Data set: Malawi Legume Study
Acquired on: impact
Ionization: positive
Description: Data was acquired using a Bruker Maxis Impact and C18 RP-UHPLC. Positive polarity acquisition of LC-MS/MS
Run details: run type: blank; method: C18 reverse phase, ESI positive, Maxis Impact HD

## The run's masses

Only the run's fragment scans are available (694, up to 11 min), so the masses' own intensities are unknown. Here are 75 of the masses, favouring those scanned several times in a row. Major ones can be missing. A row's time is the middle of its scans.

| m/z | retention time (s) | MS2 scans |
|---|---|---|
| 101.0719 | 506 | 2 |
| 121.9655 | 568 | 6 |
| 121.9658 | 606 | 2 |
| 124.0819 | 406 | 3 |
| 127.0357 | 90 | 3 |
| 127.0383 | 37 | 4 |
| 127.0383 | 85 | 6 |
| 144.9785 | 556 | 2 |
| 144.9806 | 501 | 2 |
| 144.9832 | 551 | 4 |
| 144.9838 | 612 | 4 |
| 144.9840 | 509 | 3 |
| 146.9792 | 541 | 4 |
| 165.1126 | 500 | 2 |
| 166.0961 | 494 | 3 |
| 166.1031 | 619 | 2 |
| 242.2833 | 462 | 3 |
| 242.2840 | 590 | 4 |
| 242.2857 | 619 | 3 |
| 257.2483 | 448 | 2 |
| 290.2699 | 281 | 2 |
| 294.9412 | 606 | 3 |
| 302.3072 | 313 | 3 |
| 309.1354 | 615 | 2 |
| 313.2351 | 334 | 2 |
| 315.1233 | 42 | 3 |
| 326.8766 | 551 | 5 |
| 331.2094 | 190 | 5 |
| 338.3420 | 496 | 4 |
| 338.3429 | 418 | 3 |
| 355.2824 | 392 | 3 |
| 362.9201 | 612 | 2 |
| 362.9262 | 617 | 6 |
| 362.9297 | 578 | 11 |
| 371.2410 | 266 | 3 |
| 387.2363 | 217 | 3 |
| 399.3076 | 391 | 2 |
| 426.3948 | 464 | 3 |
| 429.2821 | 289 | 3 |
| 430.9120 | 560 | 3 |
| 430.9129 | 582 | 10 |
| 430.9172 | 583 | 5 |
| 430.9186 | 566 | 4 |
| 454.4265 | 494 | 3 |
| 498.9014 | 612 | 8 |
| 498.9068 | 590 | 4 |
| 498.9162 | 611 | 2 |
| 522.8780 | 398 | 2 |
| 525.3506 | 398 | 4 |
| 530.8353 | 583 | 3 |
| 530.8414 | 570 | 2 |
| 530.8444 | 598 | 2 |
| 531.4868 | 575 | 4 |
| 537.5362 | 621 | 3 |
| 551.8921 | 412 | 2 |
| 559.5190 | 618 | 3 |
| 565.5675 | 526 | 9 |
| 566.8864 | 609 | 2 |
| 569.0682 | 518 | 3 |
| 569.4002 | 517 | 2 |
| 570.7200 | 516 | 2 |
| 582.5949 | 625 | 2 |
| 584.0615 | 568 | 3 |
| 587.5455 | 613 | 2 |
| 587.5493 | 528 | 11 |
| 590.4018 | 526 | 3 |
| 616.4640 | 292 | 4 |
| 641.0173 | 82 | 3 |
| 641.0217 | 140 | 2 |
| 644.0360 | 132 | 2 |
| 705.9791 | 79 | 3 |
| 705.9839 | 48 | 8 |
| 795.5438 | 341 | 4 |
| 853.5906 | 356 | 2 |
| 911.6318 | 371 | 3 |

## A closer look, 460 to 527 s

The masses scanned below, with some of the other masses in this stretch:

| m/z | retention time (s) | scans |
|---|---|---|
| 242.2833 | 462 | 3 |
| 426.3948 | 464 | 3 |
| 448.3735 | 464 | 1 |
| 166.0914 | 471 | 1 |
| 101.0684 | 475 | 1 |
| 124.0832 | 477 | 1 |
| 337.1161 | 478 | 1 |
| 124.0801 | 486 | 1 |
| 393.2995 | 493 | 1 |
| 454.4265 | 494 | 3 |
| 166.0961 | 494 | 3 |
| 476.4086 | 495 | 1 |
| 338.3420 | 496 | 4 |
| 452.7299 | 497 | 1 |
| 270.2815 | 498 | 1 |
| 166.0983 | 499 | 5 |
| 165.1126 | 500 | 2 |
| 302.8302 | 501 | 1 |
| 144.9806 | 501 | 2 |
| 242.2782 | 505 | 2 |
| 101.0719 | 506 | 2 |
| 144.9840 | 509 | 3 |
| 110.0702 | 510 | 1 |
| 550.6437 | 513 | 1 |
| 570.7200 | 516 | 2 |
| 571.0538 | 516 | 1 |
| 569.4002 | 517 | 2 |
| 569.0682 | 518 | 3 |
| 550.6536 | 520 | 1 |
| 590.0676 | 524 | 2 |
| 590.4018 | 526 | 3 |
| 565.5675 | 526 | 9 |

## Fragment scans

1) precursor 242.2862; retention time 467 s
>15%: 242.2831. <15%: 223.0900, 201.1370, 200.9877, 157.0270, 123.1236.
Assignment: Best ion formula, uncertain: C16H36N+. This scan alone may not settle the call.

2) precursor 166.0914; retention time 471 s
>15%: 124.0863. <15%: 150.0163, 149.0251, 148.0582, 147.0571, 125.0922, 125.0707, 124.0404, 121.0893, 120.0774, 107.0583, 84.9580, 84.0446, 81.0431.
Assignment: Formula: undetermined. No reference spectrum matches.

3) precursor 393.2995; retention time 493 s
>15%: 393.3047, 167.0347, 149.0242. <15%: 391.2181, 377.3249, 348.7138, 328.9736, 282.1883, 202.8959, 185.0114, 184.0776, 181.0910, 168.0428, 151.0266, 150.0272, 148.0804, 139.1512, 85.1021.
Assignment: Best ion formula, uncertain: C24H41O4+. This scan alone may not settle the call. Estimated probability 0.87.
Fragment ions:
393.3047 precursor
167.0347 C8H7O4+
149.0242 C8H5O3+
85.1021 C6H13+

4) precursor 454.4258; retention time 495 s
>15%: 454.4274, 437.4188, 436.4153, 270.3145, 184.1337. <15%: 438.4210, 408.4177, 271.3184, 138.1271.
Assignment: [M+H]+ of C28H55NO3; a weak lead is 10-(octadecylamino)-10-oxodecanoic acid, CCCCCCCCCCCCCCCCCCNC(=O)CCCCCCCCC(=O)O or something close to it. Estimated probability 0.66. Class: Fatty Acyls.
Fragment ions:
454.4274 precursor
436.4153 C28H54NO2+ (loss of H2O)
408.4177 C27H54NO+ (loss of CH2O2)
270.3145 C18H40N+
184.1337 C10H18NO2+
138.1271 C9H16N+

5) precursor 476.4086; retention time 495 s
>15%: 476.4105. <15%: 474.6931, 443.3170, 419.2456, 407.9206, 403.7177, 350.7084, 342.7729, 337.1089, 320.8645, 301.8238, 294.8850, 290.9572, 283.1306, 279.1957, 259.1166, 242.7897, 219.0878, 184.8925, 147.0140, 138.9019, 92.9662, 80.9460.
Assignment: Comes out with scan 4, and together they fit one molecule, C28H55NO3, as [M+H]+ there and [M+Na]+ here. So this ion is probably C28H55NNaO3+.

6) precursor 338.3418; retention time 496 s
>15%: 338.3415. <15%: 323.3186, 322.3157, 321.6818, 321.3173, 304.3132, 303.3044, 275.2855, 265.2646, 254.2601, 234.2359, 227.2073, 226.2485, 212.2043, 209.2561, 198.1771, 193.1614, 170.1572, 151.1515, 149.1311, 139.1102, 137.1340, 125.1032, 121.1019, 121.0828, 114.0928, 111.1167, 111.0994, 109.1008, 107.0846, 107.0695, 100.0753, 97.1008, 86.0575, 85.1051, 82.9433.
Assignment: A weak lead: FA 22:1 amide, C22H43NO, [M+H]+. Estimated probability 0.56.
Fragment ions:
338.3415 precursor
321.3173 C22H41O+ (loss of NH3)
303.3044 C22H39+ (loss of H2O + NH3)
121.1019 C9H13+
111.1167 C8H15+
109.1008 C8H13+
107.0846 C8H11+
100.0753 C5H10NO+
97.1008 C7H13+

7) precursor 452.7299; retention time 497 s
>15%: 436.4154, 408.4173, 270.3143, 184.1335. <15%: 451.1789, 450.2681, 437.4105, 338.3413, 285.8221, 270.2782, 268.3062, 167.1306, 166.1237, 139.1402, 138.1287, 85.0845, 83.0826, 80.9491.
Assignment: Formula: undetermined. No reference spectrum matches.

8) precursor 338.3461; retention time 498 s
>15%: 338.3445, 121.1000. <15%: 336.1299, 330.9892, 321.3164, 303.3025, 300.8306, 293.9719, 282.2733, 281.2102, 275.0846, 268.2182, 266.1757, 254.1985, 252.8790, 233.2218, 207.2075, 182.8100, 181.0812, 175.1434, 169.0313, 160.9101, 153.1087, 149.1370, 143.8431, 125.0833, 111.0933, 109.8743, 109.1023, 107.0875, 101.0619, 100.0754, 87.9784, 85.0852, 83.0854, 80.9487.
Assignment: Formula: undetermined. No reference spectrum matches.

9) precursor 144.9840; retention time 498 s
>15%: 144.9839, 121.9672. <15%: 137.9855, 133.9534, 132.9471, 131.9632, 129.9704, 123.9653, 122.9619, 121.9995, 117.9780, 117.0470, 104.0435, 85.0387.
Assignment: Best ion formula, uncertain: C5H2N2NaS+. Some main peaks are unassigned, so the spectrum may be mixed.

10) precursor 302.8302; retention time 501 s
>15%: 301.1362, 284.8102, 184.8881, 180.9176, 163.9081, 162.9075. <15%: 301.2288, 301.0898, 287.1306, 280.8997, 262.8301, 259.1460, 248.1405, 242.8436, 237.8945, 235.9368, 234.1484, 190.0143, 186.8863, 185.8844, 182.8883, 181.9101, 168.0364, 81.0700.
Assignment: Best ion formula, uncertain: C5HBrKN2O2S2+. Estimated probability 0.58.

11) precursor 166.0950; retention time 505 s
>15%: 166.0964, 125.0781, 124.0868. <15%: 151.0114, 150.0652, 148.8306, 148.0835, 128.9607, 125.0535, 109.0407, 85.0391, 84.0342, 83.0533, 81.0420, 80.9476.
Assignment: Precursor loses H2O to 148.0835. Formula: undetermined. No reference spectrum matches.

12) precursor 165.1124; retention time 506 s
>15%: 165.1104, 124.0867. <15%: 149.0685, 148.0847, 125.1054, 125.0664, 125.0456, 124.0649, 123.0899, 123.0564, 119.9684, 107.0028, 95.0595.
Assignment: Ranked ion formulas (unconfirmed): C8H13N4+ 0.27. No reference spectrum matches.

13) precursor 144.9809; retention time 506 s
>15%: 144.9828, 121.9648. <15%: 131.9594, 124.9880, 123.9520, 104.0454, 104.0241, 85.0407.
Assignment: Best ion formula, uncertain: C2H7ClO3P+. This scan alone may not settle the call. Some main peaks are unassigned, so the spectrum may be mixed.

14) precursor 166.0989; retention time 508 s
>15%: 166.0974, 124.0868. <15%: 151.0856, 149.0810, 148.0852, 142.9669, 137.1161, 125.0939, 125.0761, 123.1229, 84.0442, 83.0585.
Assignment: Ion C8H12N3O+, likely [M+H]+ of C8H11N3O; structure open. Estimated probability 0.79.
Candidates for C8H11N3O [M+H]+, with the chance of each:
0.06 N-(2,4-diaminophenyl)acetamide, CC(=O)Nc1ccc(N)cc1N
0.05 CC(=O)Nc1ccc(C)c(N)n1 (in silico)
0.04 CC(=O)Nc1nc(N)ccc1C (in silico)
0.04 CC(=O)Nc1cc(C)cc(N)n1 (in silico)
0.81 none of these
Fragment ions:
166.0974 precursor
124.0868 C6H10N3+ (loss of C2H2O)
84.0442 C4H6NO+ (loss of C4H6N2)

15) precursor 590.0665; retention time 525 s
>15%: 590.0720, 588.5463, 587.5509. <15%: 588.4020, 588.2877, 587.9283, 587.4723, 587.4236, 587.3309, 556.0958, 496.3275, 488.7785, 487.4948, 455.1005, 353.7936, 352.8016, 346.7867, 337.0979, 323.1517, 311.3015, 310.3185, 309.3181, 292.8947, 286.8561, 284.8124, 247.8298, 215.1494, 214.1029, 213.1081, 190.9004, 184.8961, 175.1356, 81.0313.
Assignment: Reads as inorganic or metal-containing ion. This scan alone may not settle the call. Estimated probability 0.78.

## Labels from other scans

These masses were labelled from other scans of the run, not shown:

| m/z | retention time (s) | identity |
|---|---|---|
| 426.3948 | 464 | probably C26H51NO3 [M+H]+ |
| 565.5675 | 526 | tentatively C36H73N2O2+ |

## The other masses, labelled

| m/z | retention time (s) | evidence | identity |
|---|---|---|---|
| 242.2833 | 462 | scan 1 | tentatively C16H36N+ |
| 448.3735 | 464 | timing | probably [M+Na]+ of the molecule that gives 426.3948 (C26H51NO3) |
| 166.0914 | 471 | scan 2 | unknown |
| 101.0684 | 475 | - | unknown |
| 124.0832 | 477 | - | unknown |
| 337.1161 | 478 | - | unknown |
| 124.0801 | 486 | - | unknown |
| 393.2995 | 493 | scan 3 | tentatively C24H41O4+ |
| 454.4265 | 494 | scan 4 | tentatively 10-(octadecylamino)-10-oxodecanoic acid or an isomer, C28H55NO3 [M+H]+, usually a lab contaminant |
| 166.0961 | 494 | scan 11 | unknown |
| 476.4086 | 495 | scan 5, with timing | probably [M+Na]+ of the molecule that gives 454.4265 (tentatively 10-(octadecylamino)-10-oxodecanoic acid or an isomer), usually a lab contaminant |
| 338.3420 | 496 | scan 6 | tentatively FA 22:1 amide, C22H43NO [M+H]+, usually a lab contaminant |
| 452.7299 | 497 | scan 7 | unknown |
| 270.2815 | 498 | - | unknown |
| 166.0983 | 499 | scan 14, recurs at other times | probably C8H11N3O [M+H]+ (perhaps background, or a peak's tail) |
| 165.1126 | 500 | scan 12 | unknown |
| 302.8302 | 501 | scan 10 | tentatively C5HBrKN2O2S2+ |
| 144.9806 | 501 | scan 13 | tentatively C2H7ClO3P+ (the spectrum may be mixed) |
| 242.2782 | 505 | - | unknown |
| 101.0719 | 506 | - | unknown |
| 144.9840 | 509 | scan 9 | tentatively C5H2N2NaS+ (the spectrum may be mixed) |
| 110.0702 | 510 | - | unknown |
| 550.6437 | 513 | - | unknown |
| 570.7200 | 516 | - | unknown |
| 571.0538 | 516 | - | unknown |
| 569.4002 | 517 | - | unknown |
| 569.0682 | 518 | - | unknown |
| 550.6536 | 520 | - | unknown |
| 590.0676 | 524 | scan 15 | probably an inorganic or metal-containing ion |
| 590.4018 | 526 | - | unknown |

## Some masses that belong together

- At 464 s, 2 masses probably come from one molecule, C26H51NO3: 426.3948 [M+H]+ and 448.3735 [M+Na]+.
- At 494 s, 2 masses probably come from one molecule, tentatively 10-(octadecylamino)-10-oxodecanoic acid or an isomer (C28H55NO3), usually a lab contaminant: 454.4265 [M+H]+ and 476.4086 [M+Na]+.